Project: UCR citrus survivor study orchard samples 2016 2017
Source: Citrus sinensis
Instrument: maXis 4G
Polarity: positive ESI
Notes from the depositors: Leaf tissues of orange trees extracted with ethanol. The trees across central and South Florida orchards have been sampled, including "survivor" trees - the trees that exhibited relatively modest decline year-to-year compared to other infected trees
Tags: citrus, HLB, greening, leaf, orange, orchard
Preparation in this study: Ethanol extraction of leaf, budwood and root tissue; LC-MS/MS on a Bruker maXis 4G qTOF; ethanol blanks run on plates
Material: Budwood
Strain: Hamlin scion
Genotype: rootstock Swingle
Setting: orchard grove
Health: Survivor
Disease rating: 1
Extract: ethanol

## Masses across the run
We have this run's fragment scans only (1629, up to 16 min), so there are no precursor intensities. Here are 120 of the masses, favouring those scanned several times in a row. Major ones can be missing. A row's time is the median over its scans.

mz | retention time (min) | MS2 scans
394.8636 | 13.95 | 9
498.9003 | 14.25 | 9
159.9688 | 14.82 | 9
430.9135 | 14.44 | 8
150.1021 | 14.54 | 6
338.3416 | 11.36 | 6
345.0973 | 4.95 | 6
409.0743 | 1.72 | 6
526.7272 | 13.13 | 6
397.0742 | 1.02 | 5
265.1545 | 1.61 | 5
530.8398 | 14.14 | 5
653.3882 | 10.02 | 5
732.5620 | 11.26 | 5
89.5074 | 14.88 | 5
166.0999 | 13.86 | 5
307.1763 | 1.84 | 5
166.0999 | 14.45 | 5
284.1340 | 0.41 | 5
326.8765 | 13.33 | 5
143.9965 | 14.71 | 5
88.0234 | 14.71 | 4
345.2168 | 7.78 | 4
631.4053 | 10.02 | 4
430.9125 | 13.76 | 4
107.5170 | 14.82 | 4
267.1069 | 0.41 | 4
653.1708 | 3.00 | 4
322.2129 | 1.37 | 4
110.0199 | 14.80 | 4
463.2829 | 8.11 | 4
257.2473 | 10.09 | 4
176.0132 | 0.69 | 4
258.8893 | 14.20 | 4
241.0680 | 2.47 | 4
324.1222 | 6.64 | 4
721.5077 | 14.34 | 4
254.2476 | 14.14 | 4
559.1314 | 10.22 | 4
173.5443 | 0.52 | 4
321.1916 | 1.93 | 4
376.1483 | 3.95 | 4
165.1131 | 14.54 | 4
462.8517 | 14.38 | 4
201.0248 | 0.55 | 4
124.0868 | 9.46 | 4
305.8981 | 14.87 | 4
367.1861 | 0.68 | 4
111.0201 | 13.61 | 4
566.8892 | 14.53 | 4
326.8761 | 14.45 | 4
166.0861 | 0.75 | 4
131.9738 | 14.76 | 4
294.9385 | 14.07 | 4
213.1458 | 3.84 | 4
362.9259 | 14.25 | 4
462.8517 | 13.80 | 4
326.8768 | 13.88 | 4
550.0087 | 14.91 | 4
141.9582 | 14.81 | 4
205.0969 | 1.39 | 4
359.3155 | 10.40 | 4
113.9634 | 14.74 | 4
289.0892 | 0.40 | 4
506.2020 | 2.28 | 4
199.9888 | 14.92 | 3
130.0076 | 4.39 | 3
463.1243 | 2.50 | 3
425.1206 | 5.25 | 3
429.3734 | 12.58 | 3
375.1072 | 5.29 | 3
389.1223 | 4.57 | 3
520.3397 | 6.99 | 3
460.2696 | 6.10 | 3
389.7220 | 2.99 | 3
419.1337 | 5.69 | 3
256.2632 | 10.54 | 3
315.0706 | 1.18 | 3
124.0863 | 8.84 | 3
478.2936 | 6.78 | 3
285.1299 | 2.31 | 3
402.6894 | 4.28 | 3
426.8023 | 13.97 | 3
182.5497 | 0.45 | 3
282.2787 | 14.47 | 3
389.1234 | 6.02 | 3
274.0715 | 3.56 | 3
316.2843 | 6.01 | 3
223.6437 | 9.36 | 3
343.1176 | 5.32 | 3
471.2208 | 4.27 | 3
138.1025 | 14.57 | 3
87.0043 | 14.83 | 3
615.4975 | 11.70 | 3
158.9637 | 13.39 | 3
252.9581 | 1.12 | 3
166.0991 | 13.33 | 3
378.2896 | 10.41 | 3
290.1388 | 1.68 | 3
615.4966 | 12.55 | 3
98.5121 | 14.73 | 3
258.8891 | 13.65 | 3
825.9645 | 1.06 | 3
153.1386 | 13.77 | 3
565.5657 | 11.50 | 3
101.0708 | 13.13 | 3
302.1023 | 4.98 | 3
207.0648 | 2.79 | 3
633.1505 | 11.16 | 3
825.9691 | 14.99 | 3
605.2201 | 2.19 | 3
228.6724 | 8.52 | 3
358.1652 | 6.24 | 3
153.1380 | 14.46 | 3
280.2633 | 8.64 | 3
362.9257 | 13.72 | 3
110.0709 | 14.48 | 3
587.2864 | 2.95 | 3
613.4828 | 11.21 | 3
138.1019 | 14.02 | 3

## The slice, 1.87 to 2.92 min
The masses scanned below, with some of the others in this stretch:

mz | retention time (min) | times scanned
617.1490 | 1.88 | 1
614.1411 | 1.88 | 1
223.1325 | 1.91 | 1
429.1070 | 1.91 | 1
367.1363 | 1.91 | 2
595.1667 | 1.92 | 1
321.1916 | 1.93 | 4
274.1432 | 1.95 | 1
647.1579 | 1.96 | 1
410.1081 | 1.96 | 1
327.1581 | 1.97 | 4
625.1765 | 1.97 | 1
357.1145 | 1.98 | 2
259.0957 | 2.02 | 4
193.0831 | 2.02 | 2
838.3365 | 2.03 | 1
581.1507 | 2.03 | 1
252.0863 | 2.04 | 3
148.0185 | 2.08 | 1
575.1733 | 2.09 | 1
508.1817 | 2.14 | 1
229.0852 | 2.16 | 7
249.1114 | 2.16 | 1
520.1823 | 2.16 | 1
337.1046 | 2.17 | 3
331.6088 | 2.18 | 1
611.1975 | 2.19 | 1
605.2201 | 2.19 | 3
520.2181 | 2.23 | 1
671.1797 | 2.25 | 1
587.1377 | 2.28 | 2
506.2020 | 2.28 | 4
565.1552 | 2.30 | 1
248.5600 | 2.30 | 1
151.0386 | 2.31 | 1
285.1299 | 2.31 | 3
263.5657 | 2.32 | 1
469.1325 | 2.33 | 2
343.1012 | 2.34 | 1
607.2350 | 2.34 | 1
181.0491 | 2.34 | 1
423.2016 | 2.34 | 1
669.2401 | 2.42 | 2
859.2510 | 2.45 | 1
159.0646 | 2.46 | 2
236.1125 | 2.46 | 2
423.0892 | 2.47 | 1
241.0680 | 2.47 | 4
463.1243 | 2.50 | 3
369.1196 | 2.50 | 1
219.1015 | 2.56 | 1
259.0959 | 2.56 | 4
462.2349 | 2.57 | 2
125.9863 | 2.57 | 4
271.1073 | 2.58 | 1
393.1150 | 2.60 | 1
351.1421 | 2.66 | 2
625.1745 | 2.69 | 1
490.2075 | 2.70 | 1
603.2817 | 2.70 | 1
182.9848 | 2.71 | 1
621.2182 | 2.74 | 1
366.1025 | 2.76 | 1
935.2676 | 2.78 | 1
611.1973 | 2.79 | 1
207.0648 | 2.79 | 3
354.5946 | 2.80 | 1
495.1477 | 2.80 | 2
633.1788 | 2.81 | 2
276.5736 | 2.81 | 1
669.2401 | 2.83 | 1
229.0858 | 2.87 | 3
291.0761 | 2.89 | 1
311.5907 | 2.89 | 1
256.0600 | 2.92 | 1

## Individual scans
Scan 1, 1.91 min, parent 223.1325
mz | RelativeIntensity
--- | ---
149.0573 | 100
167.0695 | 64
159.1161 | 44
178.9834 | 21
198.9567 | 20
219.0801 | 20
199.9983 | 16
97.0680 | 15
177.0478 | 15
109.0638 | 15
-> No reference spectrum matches. No confident formula. Neutral losses: C4H8 to 167.0695, CH2O2 + H2O to 159.1161.

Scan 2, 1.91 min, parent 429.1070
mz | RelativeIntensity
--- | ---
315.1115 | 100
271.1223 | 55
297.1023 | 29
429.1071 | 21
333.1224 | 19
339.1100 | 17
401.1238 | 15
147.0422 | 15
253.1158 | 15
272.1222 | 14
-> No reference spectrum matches. Tentative formulas, best first: C16H21N4O8S+ 0.08.

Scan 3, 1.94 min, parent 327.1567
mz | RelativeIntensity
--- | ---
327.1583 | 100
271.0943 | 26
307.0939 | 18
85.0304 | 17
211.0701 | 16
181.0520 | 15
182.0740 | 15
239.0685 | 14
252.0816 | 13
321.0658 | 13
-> Best ion formula, uncertain: C20H23O4+. A better scan would help confirm this.

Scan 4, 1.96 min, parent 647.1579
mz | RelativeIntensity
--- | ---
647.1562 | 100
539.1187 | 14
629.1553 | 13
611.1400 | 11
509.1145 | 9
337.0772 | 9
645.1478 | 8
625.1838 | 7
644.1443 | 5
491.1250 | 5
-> Best ion formula, uncertain: C28H32NaO16+.

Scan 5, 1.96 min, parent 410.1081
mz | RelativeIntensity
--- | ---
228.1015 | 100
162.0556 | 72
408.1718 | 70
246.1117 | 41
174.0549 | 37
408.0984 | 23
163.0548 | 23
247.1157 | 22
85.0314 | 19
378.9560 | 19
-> Best ion formula, uncertain: C18H20NO10+. A better scan would help confirm this.

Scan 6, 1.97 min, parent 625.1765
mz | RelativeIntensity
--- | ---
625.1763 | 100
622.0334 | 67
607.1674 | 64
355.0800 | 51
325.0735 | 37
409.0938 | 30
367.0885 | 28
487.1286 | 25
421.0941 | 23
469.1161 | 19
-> The ion is C28H33O16+. A better scan would help confirm this. Estimated probability 0.97.
Peak assignments: 325.0735 C11H17O11+; 355.0800 C19H15O7+; 367.0885 C13H19O12+; 409.0938 C15H21O13+; 421.0941 C16H21O13+; 469.1161 C17H25O15+; 487.1286 C17H27O16+; 607.1674 C28H31O15+; 625.1763 C28H33O16+ precursor

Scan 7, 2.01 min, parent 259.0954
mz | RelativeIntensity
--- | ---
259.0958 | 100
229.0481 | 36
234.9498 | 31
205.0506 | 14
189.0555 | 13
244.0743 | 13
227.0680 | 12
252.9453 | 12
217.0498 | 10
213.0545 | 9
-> Best ion formula, uncertain: C15H15O4+.

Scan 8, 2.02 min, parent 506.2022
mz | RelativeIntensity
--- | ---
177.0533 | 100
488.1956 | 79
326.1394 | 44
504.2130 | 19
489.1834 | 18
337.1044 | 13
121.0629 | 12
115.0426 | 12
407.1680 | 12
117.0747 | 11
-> Best ion formula, uncertain: C25H32NO10+. A better scan would help confirm this.

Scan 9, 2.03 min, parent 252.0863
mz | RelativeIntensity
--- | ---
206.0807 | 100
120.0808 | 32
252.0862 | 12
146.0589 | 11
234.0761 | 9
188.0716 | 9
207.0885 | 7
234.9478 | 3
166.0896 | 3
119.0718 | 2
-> Likely n-carboxyacetyl-d-phenylalanine, O=C(O)CC(=O)NC(Cc1ccccc1)C(=O)O (C12H13NO5, [M+H]+). Estimated probability 0.73.
Peak assignments: 120.0808 C8H10N+ phenylalanine immonium; 146.0589 C9H8NO+; 188.0716 C11H10NO2+; 206.0807 C11H12NO3+; 234.0761 C12H12NO4+; 252.0862 C12H14NO5+ precursor
Chance of each structure for C12H13NO5 [M+H]+: n-carboxyacetyl-d-phenylalanine, O=C(O)CC(=O)NC(Cc1ccccc1)C(=O)O, p=0.73; other, p=0.27

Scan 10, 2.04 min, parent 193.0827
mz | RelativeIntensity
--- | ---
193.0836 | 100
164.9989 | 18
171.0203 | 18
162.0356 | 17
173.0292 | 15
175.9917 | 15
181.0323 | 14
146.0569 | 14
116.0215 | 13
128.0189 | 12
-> Best ion formula, uncertain: C9H14NaO3+. A better scan would help confirm this. Much of the strong signal is not assigned to this ion.

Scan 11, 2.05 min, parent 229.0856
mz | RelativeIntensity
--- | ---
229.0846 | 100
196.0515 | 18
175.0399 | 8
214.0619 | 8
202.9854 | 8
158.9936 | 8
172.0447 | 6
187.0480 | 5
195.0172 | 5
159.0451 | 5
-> Best ion formula, uncertain: C14H13O3+.

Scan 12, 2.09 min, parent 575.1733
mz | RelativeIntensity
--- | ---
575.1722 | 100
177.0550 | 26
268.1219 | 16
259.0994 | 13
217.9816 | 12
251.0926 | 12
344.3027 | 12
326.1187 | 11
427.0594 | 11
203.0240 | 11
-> Best ion formula, uncertain: C26H32NaO13+. A better scan would help confirm this.

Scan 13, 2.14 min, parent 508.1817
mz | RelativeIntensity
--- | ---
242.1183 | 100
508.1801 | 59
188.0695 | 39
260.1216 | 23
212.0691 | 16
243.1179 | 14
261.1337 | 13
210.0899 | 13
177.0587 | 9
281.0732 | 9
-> C24H30NO11+; most likely C24H29NO11 as [M+H]+. No structure assigned. A better scan would help confirm this. Estimated probability 0.86.
Peak assignments: 188.0695 C11H10NO2+; 210.0899 C14H12NO+; 212.0691 C13H10NO2+; 242.1183 C15H16NO2+; 243.1179 C19H15+; 261.1337 C12H21O6+; 508.1801 C24H30NO11+ precursor

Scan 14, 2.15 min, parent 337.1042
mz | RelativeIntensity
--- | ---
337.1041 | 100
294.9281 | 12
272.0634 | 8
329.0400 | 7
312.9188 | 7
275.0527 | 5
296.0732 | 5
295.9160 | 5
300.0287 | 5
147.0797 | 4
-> Best ion formula, uncertain: C18H18NaO5+.

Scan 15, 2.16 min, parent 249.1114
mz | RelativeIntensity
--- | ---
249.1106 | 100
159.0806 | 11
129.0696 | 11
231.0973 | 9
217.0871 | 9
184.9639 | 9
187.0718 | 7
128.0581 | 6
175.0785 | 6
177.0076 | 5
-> Best ion formula, uncertain: C14H17O4+.

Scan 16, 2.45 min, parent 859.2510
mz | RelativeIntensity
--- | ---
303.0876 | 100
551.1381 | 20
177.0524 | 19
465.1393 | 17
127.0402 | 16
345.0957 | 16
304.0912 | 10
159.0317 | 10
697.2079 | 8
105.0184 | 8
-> C37H47O23+; most likely C37H46O23 as [M+H]+. No structure assigned. Estimated probability 0.85.
Peak assignments: 105.0184 C3H5O4+; 303.0876 C16H15O6+; 345.0957 C18H17O7+; 465.1393 C22H25O11+; 551.1381 C25H27O14+

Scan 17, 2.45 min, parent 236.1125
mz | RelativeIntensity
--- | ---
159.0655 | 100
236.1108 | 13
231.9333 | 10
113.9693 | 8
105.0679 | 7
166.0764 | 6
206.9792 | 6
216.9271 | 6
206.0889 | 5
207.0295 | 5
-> Tentatively triacetin, CC(=O)OCC(COC(C)=O)OC(C)=O or a related isomer (C9H14O6, [M+NH4]+). A better scan would help confirm this. Estimated probability 0.61.
Peak assignments: 159.0655 C7H11O4+; 236.1108 C9H18NO6+ precursor
Chance of each structure for C9H14O6 [M+NH4]+: triacetin, CC(=O)OCC(COC(C)=O)OC(C)=O, p=0.48; 1,1-diacetyloxypropan-2-yl acetate, CC(=O)OC(C)C(OC(C)=O)OC(C)=O, p=0.05; [2-acetyloxy-2-(2-oxopropoxy)ethyl] acetate, CC(=O)COC(COC(C)=O)OC(C)=O, p=0.03; other, p=0.44

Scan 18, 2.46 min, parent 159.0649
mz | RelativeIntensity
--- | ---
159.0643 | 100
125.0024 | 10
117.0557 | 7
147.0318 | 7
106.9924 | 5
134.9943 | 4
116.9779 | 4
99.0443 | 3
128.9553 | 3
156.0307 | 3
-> The ion is C7H11O4+. A better scan would help confirm this.

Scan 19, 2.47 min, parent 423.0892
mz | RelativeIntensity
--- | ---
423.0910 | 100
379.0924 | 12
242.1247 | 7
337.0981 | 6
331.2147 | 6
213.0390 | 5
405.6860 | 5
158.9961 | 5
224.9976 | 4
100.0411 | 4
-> Best ion formula, uncertain: C17H20NaO11+. A better scan would help confirm this.

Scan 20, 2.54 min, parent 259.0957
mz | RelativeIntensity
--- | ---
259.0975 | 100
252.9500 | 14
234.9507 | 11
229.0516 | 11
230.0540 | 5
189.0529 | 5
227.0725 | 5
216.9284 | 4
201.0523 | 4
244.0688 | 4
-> Best ion formula, uncertain: C15H15O4+.

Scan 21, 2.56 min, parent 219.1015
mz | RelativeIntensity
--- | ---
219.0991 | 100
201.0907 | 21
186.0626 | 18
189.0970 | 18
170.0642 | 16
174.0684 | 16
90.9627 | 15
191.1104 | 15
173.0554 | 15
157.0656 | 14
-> The ion is C13H15O3+.

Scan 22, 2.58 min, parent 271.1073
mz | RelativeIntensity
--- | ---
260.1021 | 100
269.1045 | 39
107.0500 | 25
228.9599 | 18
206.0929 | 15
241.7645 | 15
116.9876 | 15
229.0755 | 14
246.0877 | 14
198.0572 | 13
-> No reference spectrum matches. No confident formula.

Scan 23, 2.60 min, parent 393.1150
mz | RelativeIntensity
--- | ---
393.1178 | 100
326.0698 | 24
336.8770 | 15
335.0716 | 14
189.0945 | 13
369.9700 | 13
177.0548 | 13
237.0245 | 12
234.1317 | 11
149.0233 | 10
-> Best ion formula, uncertain: C17H22NaO9+. This ion alone may not settle the call.

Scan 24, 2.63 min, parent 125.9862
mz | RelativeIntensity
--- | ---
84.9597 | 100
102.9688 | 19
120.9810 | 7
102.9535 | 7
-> Reads as calcium adduct ion (CaC3H4NO2+). Estimated probability 0.65.

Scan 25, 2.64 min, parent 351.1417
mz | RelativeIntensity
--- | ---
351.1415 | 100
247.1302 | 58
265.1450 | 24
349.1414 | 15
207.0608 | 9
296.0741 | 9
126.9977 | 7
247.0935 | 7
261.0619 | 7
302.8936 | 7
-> Best ion formula, uncertain: C16H24NaO7+. Estimated probability 0.60.
Peak assignments: 207.0608 C9H12NaO4+; 247.0935 C12H16NaO4+; 247.1302 C13H20NaO3+; 265.1450 C15H21O4+; 351.1415 C16H24NaO7+ precursor

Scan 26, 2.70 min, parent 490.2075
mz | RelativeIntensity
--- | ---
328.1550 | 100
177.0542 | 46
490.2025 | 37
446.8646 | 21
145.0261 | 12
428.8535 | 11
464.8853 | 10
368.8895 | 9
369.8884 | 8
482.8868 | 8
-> C25H32NO9+; most likely C25H31NO9 as [M+H]+. No structure assigned. A better scan would help confirm this. Estimated probability 0.92.
Peak assignments: 177.0542 C10H9O3+; 328.1550 C19H22NO4+; 490.2025 C25H32NO9+ precursor

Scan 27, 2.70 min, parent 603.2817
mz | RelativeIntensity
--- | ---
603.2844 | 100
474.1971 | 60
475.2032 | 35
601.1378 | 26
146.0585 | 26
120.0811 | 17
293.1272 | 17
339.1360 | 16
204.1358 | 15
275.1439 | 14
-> C33H39N4O7+; most likely C33H38N4O7 as [M+H]+. No structure assigned. A better scan would help confirm this. Estimated probability 0.79.
Peak assignments: 120.0811 C8H10N+; 275.1439 C20H19O+; 293.1272 C18H17N2O2+; 475.2032 C31H27N2O3+; 603.2844 C33H39N4O7+ precursor

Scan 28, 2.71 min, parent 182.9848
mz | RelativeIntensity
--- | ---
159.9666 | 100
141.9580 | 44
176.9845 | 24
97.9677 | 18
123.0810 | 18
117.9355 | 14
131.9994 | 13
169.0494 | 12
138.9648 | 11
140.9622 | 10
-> Reads as inorganic or metal-containing ion. A better scan would help confirm this. Estimated probability 0.78.

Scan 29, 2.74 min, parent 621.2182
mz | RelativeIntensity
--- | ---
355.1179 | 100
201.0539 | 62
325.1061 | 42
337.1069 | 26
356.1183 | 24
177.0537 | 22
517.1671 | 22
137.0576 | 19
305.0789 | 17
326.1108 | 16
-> Tentatively COc1cc(C2Oc3c(OC)cc(C=CC(=O)OCC4OC(OC(C)(C)C(=O)O)C(O)C(O)C4O)cc3C2CO)ccc1O or a related isomer (C30H36O14, [M+H]+). Estimated probability 0.56. Class: 2-arylbenzofuran flavonoids.
Peak assignments: 177.0537 C10H9O3+; 201.0539 C12H9O3+; 305.0789 C19H13O4+; 325.1061 C19H17O5+; 337.1069 C20H17O5+; 355.1179 C20H19O6+; 517.1671 C26H29O11+

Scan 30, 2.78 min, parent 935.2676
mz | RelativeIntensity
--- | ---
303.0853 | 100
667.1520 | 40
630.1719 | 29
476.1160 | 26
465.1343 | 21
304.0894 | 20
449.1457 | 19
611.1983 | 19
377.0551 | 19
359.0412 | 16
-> C39H51O26+; most likely C39H50O26 as [M+H]+. No structure assigned. Estimated probability 0.74.
Peak assignments: 303.0853 C16H15O6+; 359.0412 C17H11O9+; 377.0551 C10H17O15+

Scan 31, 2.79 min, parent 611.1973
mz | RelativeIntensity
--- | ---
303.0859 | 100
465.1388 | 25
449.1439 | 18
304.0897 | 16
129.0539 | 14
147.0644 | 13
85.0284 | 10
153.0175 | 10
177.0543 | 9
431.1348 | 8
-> [M+H]+, C28H34O15, COc1ccc(C2CC(=O)c3c(O)cc(OC4OC(COC5OC(C)C(O)C(O)C5O)C(O)C(O)C4O)cc3O2)cc1O, Hesperidin [level 2] Ambiguous: Neohesperidin (COc1ccc(C2CC(=O)c3c(O)cc(OC4OC(CO)C(O)C(O)C4OC4OC(C)C(O)C(O)C4O)cc3O2)cc1O) fits too.
Peak assignments: 85.0284 C4H5O2+; 129.0539 C6H9O3+; 147.0644 C6H11O4+; 153.0175 C7H5O4+; 177.0543 C10H9O3+; 303.0859 C16H15O6+; 431.1348 C22H23O9+; 449.1439 C22H25O10+; 465.1388 C22H25O11+

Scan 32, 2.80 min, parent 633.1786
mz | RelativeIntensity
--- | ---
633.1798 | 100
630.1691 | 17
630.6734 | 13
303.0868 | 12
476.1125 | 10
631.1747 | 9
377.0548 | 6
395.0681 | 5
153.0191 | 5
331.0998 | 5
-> Elutes with scan 31, and the two masses fit one molecule, C28H34O15, as [M+H]+ there and [M+Na]+ here. So this ion is probably C28H34NaO15+.

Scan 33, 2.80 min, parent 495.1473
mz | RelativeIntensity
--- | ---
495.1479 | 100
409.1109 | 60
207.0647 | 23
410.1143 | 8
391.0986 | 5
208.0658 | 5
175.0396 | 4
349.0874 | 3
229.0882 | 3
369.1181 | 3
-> Likely COc1cc(C=CC(=O)OCC2OC(OC(C)(C)C(=O)O)C(O)C(O)C2O)cc(OC)c1O or a close isomer (C21H28O12, [M+Na]+). Estimated probability 0.72. Class: Cinnamic acids and derivatives.
Peak assignments: 175.0396 C10H7O3+; 207.0647 C11H11O4+; 349.0874 C15H18NaO8+; 495.1479 C21H28NaO12+ precursor

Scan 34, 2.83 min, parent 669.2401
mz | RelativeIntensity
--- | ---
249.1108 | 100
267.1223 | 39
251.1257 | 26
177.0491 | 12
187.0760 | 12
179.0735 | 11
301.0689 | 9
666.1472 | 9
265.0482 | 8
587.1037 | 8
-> Best ion formula, uncertain: C31H41O16+. Estimated probability 0.90.
Peak assignments: 187.0760 C12H11O2+; 249.1108 C14H17O4+; 251.1257 C14H19O4+; 265.0482 C16H9O4+; 267.1223 C14H19O5+; 301.0689 C16H13O6+

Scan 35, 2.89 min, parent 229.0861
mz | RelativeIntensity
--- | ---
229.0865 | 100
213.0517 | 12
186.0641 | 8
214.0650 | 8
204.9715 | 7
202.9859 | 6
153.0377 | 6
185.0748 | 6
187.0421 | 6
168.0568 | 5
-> Best ion formula, uncertain: C14H13O3+.

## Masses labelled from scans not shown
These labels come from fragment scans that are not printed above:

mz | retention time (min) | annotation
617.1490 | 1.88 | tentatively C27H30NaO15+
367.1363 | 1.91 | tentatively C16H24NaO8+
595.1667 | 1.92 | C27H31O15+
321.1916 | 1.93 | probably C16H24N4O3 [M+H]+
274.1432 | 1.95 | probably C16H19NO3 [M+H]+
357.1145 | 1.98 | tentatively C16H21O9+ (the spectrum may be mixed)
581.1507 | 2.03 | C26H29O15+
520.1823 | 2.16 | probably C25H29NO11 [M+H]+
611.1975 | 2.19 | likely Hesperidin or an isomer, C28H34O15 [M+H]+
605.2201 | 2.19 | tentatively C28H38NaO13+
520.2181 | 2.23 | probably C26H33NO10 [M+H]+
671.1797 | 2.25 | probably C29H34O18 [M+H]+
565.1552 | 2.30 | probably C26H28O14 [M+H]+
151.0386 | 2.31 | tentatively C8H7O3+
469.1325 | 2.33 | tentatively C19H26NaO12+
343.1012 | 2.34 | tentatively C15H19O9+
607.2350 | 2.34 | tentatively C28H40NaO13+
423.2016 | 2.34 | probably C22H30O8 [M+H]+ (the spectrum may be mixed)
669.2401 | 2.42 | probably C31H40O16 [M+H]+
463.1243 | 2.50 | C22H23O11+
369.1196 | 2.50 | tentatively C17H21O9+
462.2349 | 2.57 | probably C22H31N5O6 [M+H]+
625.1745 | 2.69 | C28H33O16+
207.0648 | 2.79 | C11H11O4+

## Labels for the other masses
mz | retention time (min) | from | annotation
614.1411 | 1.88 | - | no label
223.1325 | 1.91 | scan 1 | no label
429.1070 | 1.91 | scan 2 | no label
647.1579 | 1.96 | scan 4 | tentatively C28H32NaO16+
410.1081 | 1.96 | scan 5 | tentatively C18H20NO10+
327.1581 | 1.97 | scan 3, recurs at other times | tentatively C20H23O4+ (perhaps background, or a peak's tail)
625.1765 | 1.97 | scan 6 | probably C28H33O16+
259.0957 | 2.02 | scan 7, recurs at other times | tentatively C15H15O4+ (perhaps background, or a peak's tail)
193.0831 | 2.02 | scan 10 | tentatively C9H14NaO3+ (the spectrum may be mixed)
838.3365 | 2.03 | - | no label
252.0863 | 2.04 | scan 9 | likely n-carboxyacetyl-d-phenylalanine, C12H13NO5 [M+H]+
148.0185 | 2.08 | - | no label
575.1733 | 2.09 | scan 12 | tentatively C26H32NaO13+
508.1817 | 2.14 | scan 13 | probably C24H29NO11 [M+H]+
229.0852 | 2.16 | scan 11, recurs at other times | tentatively C14H13O3+ (perhaps background, or a peak's tail)
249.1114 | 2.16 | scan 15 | tentatively C14H17O4+
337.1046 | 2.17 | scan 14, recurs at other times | tentatively C18H18NaO5+ (perhaps background, or a peak's tail)
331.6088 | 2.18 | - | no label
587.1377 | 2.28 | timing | probably [M+Na]+ of the molecule that gives 565.1552 (C26H28O14)
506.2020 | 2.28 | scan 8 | tentatively C25H32NO10+
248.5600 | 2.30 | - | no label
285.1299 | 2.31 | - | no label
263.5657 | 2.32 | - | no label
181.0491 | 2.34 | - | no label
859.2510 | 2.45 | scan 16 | probably C37H46O23 [M+H]+
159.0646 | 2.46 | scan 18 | probably C7H11O4+
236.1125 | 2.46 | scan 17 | tentatively triacetin or an isomer, C9H14O6 [M+NH4]+
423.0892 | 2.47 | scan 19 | tentatively C17H20NaO11+
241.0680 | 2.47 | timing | probably [M+Na]+ of the molecule that gives 236.1125 (tentatively triacetin or an isomer)
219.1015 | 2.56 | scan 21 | probably C13H15O3+
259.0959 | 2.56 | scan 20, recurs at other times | tentatively C15H15O4+ (perhaps background, or a peak's tail)
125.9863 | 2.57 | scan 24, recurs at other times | probably a calcium adduct ion (perhaps background, or a peak's tail)
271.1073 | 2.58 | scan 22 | no label
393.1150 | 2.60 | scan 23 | tentatively C17H22NaO9+
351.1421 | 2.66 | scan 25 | tentatively C16H24NaO7+
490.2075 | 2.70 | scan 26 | probably C25H31NO9 [M+H]+
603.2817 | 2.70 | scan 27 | probably C33H38N4O7 [M+H]+
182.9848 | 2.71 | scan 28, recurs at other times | probably an inorganic or metal-containing ion (perhaps background, or a peak's tail)
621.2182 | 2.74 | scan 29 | tentatively COc1cc(C2Oc3c(OC)cc(C=CC(=O)OCC4OC(OC(C)(C)C(=O)O)C(O)C(O)C4O)cc3C2CO)ccc1O or an isomer, C30H36O14 [M+H]+
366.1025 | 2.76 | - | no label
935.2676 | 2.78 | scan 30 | probably C39H50O26 [M+H]+
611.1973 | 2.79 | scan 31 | putatively Hesperidin or an isomer, C28H34O15 [M+H]+
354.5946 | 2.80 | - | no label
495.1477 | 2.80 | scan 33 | likely COc1cc(C=CC(=O)OCC2OC(OC(C)(C)C(=O)O)C(O)C(O)C2O)cc(OC)c1O or an isomer, C21H28O12 [M+Na]+
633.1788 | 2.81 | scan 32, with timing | probably [M+Na]+ of the molecule that gives 611.1973 (putatively Hesperidin or an isomer)
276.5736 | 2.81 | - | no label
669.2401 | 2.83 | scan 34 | tentatively C31H41O16+
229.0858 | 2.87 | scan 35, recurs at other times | tentatively C14H13O3+ (perhaps background, or a peak's tail)
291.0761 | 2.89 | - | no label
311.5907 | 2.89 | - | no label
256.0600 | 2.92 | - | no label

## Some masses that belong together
- At 2.30 min, 2 masses probably come from one molecule, C26H28O14: 565.1552 [M+H]+ and 587.1377 [M+Na]+.
- At 2.46 min, 2 masses probably come from one molecule, tentatively triacetin or an isomer (C9H14O6): 236.1125 [M+NH4]+ and 241.0680 [M+Na]+.
- At 2.79 min, 2 masses probably come from one molecule, putatively Hesperidin or an isomer (C28H34O15): 611.1973 [M+H]+ and 633.1788 [M+Na]+.